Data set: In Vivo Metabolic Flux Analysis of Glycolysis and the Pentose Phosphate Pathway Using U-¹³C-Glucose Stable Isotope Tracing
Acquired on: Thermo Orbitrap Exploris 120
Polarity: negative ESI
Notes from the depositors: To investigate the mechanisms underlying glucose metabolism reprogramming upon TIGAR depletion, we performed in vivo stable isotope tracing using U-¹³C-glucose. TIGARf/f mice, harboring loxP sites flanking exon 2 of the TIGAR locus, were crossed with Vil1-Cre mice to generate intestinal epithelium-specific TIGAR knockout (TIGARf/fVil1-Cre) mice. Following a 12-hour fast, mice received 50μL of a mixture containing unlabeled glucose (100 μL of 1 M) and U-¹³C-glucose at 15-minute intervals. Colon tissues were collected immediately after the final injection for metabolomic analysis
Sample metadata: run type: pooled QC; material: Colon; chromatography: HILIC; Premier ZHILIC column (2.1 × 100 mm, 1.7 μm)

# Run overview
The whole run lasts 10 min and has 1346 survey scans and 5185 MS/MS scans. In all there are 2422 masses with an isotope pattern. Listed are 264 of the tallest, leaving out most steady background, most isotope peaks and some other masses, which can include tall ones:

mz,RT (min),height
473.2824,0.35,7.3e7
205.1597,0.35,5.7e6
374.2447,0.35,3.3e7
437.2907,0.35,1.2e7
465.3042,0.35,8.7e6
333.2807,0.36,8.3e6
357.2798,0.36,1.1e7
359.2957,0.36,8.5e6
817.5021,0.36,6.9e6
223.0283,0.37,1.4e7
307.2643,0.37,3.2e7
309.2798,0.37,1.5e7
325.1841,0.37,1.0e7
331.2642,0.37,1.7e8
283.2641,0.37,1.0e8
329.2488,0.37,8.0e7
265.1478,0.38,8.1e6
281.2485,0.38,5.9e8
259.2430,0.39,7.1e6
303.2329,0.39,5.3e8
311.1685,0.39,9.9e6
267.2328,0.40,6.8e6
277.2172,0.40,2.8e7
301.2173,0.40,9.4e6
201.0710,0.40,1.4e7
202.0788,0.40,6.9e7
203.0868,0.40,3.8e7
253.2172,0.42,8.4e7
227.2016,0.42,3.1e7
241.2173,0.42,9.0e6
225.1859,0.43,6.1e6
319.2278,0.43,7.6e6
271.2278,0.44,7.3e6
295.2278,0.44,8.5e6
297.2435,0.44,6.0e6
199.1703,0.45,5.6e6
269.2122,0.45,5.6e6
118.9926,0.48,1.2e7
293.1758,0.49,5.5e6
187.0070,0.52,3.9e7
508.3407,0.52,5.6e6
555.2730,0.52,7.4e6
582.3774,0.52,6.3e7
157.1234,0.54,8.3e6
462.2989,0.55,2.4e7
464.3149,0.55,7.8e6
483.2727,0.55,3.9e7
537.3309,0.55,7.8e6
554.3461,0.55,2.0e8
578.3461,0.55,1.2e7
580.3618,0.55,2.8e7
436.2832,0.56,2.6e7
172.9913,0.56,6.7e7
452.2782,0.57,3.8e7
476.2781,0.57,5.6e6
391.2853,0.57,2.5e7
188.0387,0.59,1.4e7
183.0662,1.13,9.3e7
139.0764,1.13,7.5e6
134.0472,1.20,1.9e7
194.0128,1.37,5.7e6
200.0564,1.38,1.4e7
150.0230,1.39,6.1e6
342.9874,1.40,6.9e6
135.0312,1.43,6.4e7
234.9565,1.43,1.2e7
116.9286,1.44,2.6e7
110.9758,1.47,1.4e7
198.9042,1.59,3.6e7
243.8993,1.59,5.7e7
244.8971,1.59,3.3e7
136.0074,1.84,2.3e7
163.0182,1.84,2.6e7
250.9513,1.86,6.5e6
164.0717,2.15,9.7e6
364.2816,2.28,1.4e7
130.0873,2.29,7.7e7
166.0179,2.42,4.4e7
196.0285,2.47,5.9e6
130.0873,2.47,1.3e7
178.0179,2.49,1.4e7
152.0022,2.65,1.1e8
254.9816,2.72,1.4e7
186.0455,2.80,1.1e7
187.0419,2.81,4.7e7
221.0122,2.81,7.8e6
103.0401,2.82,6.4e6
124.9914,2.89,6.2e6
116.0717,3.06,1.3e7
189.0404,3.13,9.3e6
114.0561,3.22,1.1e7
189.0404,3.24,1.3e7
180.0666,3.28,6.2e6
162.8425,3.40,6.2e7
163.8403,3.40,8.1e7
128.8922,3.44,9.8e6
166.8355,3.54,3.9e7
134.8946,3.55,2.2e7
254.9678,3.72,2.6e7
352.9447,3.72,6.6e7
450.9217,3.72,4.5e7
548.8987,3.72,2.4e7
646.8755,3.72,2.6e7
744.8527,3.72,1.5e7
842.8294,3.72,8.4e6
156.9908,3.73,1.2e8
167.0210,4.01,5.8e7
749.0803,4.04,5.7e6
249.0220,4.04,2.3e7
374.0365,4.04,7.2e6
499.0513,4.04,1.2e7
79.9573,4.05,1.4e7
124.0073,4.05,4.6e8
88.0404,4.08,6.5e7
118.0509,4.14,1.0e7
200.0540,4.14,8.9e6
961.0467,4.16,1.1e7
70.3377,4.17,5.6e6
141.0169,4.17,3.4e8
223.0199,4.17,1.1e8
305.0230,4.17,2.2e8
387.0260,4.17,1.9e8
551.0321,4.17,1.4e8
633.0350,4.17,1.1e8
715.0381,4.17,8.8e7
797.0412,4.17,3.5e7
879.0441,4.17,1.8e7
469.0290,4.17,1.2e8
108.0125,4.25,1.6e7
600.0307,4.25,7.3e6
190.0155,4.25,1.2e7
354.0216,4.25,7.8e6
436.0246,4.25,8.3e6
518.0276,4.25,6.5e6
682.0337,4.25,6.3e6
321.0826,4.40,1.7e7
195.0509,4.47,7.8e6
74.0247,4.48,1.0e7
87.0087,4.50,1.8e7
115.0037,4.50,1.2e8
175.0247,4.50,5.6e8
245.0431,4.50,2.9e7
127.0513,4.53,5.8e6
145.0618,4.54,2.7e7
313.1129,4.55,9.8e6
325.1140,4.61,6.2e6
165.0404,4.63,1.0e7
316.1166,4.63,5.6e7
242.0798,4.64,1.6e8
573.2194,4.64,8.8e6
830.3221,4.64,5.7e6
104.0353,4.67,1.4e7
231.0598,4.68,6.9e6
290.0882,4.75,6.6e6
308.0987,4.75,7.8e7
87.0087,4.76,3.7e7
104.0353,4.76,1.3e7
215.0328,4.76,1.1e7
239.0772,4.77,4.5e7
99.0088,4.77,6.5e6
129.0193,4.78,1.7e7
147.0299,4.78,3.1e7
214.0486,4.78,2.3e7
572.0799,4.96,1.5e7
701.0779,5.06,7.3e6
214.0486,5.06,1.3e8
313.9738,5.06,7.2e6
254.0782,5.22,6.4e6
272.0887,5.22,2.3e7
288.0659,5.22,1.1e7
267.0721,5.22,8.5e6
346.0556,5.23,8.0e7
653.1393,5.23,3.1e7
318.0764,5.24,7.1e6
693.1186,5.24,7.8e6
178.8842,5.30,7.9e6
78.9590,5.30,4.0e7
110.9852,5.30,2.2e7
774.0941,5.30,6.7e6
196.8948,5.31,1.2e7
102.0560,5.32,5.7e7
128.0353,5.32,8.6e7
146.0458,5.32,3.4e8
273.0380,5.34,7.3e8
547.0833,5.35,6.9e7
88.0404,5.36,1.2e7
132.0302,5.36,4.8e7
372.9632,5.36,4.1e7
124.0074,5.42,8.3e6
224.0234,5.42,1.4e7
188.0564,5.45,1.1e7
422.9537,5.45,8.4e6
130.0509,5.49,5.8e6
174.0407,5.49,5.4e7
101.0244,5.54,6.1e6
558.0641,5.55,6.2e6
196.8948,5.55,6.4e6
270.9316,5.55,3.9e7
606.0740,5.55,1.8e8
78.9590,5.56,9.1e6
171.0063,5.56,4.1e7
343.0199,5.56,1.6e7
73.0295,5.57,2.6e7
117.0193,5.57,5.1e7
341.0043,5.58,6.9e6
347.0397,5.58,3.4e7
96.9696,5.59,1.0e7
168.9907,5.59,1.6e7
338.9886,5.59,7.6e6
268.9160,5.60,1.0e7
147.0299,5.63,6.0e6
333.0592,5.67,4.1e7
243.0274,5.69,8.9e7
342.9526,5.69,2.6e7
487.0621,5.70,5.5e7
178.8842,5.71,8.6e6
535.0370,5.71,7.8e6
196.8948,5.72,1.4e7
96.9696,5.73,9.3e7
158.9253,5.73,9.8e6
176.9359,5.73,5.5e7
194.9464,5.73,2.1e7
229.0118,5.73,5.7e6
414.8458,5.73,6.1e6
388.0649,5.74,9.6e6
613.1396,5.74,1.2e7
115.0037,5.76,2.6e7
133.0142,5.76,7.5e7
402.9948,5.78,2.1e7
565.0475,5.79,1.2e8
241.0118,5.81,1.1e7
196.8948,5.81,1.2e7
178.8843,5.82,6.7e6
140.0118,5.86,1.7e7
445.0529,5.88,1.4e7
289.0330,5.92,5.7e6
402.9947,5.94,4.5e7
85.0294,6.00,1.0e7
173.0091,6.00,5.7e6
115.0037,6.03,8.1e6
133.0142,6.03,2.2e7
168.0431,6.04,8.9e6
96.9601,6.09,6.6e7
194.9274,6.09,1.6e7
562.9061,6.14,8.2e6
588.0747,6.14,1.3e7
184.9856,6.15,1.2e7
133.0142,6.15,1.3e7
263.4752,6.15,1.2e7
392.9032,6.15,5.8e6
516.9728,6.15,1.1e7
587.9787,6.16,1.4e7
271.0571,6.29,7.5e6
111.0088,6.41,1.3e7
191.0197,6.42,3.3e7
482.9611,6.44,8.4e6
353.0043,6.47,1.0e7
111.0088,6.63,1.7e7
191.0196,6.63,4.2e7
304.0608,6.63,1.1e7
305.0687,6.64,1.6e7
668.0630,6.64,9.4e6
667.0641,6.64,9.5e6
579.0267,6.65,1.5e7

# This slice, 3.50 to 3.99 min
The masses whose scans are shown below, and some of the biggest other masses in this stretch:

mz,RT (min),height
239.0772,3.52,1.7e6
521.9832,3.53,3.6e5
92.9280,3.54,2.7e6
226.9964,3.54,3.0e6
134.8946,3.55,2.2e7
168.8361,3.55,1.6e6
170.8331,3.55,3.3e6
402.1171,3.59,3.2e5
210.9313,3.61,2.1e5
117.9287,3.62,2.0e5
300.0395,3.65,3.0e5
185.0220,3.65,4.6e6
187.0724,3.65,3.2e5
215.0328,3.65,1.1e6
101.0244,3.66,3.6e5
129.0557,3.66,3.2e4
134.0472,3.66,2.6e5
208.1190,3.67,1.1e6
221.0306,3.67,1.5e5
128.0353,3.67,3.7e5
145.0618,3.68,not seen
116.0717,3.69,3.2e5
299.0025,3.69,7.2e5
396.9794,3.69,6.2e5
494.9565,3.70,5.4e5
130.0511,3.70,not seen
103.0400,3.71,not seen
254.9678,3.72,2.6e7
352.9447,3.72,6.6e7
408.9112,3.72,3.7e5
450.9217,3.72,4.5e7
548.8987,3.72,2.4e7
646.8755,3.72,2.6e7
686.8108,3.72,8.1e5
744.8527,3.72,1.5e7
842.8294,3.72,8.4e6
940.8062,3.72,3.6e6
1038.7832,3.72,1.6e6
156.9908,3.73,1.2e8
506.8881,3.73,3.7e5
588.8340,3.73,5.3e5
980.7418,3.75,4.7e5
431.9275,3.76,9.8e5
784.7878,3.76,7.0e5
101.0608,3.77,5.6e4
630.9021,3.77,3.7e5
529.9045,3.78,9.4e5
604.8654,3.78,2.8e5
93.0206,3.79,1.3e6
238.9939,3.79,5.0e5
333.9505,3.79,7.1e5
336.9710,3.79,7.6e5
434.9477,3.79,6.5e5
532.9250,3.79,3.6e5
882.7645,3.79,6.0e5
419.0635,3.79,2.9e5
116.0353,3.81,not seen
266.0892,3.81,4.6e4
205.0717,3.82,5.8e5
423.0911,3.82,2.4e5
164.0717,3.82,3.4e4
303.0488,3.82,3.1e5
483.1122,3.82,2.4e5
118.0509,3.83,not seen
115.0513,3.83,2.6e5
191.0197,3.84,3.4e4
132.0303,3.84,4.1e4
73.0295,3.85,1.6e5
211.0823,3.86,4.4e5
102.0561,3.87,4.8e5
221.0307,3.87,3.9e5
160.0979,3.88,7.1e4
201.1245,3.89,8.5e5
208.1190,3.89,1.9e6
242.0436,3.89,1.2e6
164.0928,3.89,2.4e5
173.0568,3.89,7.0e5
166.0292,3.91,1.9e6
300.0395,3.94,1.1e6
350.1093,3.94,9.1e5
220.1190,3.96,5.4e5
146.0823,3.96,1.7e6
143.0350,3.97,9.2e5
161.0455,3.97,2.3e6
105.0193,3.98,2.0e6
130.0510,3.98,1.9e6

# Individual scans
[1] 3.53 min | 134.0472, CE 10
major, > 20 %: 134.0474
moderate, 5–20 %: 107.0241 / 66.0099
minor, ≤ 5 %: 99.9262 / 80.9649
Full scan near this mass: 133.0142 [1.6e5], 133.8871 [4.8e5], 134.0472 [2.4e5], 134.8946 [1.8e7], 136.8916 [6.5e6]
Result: Ion formula C5H4N5-; adduct and structure open.

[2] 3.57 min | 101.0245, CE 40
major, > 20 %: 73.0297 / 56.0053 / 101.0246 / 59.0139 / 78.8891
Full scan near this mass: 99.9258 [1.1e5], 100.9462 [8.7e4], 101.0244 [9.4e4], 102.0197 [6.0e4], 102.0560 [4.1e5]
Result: Ion formula C4H5O3-; adduct and structure open.
Peaks:
  59.0139: C2H3O2-
  73.0297: C3H5O2-
  101.0246: C4H5O3- precursor

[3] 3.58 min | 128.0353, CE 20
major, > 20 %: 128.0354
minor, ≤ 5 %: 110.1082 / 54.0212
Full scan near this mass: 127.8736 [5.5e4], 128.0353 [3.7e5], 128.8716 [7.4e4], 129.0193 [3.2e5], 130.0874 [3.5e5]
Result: Ion formula C5H6NO3-; adduct and structure open. This scan alone may not settle the call.

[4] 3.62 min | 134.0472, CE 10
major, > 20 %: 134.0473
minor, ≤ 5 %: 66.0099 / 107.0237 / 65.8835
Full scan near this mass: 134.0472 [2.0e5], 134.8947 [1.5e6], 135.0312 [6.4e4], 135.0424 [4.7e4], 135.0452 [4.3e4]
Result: Ion formula C5H4N5-; adduct and structure open.

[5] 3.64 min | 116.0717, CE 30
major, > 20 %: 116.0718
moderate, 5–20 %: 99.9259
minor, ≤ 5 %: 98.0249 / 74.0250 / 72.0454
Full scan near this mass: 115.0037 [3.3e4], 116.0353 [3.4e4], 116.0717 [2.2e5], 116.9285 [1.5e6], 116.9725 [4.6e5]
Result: C5H10NO2-; most likely C5H11NO2 as [M-H]-. No structure assigned.

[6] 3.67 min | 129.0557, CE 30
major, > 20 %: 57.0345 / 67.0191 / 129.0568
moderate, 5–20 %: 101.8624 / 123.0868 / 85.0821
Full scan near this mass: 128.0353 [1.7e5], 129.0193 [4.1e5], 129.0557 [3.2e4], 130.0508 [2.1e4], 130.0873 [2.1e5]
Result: Ion formula C6H9O3-; adduct and structure open.
Peaks:
  57.0345: C3H5O-
  67.0191: C4H3O-
  129.0568: C6H9O3- precursor

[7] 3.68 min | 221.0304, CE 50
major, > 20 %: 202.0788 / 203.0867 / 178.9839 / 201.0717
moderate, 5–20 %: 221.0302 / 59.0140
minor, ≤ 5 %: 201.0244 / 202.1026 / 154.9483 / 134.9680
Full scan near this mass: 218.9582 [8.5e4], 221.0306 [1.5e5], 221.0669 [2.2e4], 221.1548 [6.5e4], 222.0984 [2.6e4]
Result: Ion formula C7H9O8-; adduct and structure open. Another ion of the same compound would help confirm this. Some main peaks are unassigned, so the spectrum may be mixed.

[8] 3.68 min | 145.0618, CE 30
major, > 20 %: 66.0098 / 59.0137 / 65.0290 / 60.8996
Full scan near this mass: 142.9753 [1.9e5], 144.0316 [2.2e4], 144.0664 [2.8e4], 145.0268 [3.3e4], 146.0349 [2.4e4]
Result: C5H9N2O3-; most likely C5H10N2O3 as [M-H]-. No structure assigned.

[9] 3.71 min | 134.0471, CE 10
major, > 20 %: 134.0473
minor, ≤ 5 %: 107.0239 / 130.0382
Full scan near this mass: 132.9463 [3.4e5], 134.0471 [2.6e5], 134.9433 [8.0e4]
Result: Ion formula C5H4N5-; adduct and structure open. This scan alone may not settle the call.

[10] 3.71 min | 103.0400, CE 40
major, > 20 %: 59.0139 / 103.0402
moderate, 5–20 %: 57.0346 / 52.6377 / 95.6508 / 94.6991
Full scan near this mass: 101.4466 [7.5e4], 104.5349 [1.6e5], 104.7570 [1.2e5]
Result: Ion formula C4H7O3-; adduct and structure open.
Peaks:
  57.0346: C3H5O-
  59.0139: C2H3O2-
  103.0402: C4H7O3- precursor

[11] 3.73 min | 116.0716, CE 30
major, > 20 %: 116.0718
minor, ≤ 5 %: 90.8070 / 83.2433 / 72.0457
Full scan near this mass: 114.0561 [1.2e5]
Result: Ion formula C5H10NO2-; adduct and structure open. This scan alone may not settle the call.

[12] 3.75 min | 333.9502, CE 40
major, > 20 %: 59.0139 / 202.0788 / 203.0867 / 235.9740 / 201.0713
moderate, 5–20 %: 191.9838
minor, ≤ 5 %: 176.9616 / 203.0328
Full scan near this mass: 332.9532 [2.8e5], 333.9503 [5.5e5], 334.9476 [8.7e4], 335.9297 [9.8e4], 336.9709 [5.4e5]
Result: Mass differences fit H3PO4 to 235.9740. Small ions: 59.0139 C2H3O2-. No confident formula. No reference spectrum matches.

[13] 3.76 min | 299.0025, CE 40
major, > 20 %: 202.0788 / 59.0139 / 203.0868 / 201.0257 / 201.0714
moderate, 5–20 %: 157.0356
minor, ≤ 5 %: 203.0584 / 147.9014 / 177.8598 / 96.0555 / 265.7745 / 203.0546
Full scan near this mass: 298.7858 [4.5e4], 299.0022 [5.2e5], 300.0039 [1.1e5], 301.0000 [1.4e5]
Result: Mass differences fit H3PO4 to 201.0257. Small ions: 59.0139 C2H3O2-. No confident formula. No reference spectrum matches.

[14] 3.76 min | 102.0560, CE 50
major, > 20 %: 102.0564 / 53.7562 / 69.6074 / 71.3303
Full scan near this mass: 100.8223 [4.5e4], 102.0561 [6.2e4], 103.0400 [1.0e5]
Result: Ion formula C4H8NO2-; adduct and structure open. This scan alone may not settle the call.

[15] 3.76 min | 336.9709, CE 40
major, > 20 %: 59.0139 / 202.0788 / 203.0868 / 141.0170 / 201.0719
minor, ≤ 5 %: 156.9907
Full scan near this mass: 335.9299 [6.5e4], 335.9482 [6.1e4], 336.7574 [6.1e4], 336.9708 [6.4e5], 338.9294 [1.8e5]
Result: Reads as salt cluster ion (C8H12O8NaK2-).

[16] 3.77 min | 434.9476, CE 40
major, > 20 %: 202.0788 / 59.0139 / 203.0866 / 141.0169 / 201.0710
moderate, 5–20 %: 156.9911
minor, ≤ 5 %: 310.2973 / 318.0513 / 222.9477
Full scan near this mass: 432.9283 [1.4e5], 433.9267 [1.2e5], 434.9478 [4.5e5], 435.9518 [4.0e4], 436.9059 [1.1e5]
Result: Reads as salt cluster ion (C8H15O12PNaK2-).

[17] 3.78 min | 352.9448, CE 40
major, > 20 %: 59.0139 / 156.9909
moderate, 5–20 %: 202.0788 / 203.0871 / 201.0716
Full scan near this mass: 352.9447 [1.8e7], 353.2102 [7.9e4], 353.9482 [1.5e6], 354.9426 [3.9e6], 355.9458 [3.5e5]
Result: Reads as salt cluster ion (C6H12O10PK2-).

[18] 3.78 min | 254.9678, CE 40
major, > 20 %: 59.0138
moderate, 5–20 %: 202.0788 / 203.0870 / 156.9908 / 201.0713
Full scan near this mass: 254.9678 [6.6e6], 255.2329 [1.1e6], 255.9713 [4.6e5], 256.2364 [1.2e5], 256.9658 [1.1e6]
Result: Reads as salt cluster ion (C4H9O8PK-).

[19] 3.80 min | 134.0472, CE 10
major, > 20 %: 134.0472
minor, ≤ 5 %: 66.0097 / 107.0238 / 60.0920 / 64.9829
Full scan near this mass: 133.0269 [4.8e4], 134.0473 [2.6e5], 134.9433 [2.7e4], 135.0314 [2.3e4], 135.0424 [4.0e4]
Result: Ion formula C5H4N5-; adduct and structure open.

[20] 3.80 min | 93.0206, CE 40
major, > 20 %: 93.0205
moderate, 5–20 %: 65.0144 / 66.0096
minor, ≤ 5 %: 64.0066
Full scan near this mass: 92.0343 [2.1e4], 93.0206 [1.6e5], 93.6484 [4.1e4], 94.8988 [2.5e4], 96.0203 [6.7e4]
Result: C3HN4-; most likely C3H2N4 as [M-H]-. No structure assigned.

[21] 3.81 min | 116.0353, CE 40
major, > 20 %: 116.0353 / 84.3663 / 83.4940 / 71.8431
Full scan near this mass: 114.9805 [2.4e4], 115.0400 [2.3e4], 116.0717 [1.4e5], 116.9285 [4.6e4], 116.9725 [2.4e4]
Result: Ion formula probably C4H6NO3-. This scan alone may not settle the call.

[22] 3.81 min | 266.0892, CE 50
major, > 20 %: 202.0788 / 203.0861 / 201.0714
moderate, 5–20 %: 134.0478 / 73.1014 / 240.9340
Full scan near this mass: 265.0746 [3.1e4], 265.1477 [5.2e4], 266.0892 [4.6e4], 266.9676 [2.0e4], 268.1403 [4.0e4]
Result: Ion formula probably C10H12N5O4-. Some main peaks are unassigned, so the spectrum may be mixed.

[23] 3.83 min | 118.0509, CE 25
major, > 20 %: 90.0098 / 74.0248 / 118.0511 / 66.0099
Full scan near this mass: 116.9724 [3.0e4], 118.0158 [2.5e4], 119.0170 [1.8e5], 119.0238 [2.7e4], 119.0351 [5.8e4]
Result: Ion formula C4H8NO3-; adduct and structure open.

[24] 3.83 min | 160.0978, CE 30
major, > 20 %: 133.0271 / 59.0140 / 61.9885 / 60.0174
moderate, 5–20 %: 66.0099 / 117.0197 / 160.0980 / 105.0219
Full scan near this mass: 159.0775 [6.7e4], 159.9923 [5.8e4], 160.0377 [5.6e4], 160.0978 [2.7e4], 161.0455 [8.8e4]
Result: Ion formula probably C7H14NO3-. The spectrum may be mixed.

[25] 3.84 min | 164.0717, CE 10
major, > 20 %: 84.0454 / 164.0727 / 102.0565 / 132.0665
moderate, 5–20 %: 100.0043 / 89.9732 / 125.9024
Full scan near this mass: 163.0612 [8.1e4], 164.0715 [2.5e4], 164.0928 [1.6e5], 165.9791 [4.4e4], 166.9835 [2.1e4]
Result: C9H10NO2-; most likely C9H11NO2 as [M-H]-. No structure assigned. The spectrum may be mixed.
Peaks:
  84.0454: C4H6NO-
  164.0727: C9H10NO2- precursor

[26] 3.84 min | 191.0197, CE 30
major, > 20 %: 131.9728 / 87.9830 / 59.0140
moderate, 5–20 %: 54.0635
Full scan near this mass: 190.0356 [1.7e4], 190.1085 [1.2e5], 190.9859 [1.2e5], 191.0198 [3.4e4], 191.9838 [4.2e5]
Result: Ion formula probably C6H7O7-. Some main peaks are unassigned, so the spectrum may be mixed. The spectrum may be mixed.

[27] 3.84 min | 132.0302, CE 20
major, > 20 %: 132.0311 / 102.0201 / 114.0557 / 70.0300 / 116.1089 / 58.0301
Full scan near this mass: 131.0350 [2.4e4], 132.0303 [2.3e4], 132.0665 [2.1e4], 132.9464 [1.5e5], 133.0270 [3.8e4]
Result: C4H6NO4-; most likely C4H7NO4 as [M-H]-. No structure assigned. The spectrum may be mixed.
Candidates for C4H7NO4 [M-H]-, with the chance of each:
  (1-hydroxy-3-oxopropan-2-yl)carbamic acid, O=CC(CO)NC(=O)O (28%)
  3-amino-4-hydroxy-2-oxobutanoic acid, NC(CO)C(=O)C(=O)O (6%)
  not listed (66%)
Peaks:
  58.0301: C2H4NO-
  70.0300: C3H4NO-
  102.0201: C3H4NO3-
  132.0311: C4H6NO4- precursor

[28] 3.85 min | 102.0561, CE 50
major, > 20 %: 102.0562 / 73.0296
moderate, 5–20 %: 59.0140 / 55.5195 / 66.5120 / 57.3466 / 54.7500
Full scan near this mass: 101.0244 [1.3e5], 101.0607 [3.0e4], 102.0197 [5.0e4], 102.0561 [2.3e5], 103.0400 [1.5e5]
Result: C4H8NO2-; most likely C4H9NO2 as [M-H]-. No structure assigned.
Peaks:
  59.0140: C2H3O2-
  73.0296: C3H5O2-
  102.0562: C4H8NO2- precursor

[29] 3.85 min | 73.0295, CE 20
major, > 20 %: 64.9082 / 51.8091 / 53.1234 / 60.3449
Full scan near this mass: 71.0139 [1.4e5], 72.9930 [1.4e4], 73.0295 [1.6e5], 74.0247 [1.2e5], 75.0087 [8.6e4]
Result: Ion formula probably C3H5O2-. Possibly formed in the source. Some main peaks are unassigned, so the spectrum may be mixed.

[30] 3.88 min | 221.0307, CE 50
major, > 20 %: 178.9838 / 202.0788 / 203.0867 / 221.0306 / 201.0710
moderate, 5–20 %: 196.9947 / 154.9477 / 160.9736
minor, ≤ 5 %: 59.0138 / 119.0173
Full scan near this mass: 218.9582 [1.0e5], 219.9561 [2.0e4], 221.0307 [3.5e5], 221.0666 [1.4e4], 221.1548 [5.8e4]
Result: Ion formula probably C7H9O8-. Another ion of the same compound would help confirm this.

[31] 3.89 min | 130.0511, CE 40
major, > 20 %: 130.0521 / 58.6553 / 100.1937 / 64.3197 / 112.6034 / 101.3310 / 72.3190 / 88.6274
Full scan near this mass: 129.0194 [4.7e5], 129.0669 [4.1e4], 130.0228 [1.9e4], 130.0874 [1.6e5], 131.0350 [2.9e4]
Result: Ion formula probably C5H8NO3-. This scan alone may not settle the call.

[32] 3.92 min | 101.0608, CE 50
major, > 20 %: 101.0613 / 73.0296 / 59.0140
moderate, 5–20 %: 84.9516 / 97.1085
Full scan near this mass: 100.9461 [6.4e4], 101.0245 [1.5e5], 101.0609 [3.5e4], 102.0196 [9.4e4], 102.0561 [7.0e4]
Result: C5H9O2-; most likely C5H10O2 as [M-H]-. No structure assigned. The spectrum may be mixed.
Candidates for C5H10O2 [M-H]-, with the chance of each:
  2-methylcyclobutane-1,1-diol, CC1CCC1(O)O (37%)
  Ethyl propionate, CCOC(=O)CC (6%)
  not listed (57%)
Peaks:
  59.0140: C2H3O2-
  73.0296: C3H5O2-
  101.0613: C5H9O2- precursor

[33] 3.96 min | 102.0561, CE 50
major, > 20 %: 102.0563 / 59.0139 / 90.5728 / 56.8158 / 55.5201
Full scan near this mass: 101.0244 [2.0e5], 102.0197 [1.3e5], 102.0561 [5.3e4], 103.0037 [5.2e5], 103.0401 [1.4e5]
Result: Ion formula probably C4H8NO2-. This scan alone may not settle the call. The spectrum may be mixed.

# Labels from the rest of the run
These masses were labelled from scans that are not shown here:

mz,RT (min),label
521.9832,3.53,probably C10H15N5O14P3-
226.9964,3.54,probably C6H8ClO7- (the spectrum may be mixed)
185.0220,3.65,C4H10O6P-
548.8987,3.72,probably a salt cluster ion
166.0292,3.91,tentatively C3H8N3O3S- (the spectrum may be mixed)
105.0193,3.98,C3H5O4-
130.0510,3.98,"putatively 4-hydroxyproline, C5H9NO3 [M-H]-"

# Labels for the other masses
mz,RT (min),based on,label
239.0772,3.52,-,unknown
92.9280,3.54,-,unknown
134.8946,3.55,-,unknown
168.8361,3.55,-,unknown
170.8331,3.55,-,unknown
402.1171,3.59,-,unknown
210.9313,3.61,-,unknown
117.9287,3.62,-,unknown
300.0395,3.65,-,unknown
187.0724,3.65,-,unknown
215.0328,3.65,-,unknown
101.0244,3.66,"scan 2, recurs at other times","C4H5O3- (perhaps background, or a peak's tail)"
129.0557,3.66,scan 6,C6H9O3-
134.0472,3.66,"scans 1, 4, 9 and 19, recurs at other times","C5H4N5- (perhaps background, or a peak's tail)"
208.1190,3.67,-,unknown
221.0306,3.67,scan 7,probably C7H9O8- (the spectrum may be mixed)
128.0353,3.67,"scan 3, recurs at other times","probably C5H6NO3- (perhaps background, or a peak's tail)"
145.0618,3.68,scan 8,"probably C5H10N2O3 [M-H]- (not in the survey scan, so doubtful)"
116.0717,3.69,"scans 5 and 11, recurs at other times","probably C5H11NO2 [M-H]- (perhaps background, or a peak's tail)"
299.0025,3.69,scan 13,unknown
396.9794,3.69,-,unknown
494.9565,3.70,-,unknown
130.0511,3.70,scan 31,"tentatively C5H8NO3- (not in the survey scan, so doubtful)"
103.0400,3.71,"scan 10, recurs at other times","C4H7O3- (not in the survey scan, so doubtful) (perhaps background, or a peak's tail)"
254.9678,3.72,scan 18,probably a salt cluster ion
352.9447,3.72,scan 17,probably a salt cluster ion
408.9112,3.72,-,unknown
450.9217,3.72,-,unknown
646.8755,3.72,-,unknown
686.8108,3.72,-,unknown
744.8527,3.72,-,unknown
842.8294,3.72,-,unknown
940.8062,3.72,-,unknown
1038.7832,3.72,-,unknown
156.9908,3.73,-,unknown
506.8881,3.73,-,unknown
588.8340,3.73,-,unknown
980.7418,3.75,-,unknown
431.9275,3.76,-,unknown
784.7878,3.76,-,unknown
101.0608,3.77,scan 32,probably C5H10O2 [M-H]- (the spectrum may be mixed)
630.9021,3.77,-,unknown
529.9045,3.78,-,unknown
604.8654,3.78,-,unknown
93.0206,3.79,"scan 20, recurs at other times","probably C3H2N4 [M-H]- (perhaps background, or a peak's tail)"
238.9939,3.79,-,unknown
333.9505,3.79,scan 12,unknown
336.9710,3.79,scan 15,probably a salt cluster ion
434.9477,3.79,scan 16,probably a salt cluster ion
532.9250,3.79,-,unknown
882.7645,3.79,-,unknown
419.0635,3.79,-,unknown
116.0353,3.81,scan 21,"tentatively C4H6NO3- (not in the survey scan, so doubtful)"
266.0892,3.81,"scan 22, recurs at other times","tentatively C10H12N5O4- (the spectrum may be mixed) (perhaps background, or a peak's tail)"
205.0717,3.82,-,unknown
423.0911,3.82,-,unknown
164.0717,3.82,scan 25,probably C9H11NO2 [M-H]- (the spectrum may be mixed)
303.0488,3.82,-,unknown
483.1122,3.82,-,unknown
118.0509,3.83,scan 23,"probably C4H8NO3- (not in the survey scan, so doubtful)"
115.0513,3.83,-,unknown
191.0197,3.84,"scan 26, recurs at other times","tentatively C6H7O7- (the spectrum may be mixed) (perhaps background, or a peak's tail)"
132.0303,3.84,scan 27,probably C4H7NO4 [M-H]- (the spectrum may be mixed)
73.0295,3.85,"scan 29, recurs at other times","tentatively C3H5O2- (the spectrum may be mixed) (perhaps background, or a peak's tail)"
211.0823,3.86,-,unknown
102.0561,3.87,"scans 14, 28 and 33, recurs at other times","probably C4H9NO2 [M-H]- (perhaps background, or a peak's tail)"
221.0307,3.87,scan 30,tentatively C7H9O8-
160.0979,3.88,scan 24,tentatively C7H14NO3- (the spectrum may be mixed)
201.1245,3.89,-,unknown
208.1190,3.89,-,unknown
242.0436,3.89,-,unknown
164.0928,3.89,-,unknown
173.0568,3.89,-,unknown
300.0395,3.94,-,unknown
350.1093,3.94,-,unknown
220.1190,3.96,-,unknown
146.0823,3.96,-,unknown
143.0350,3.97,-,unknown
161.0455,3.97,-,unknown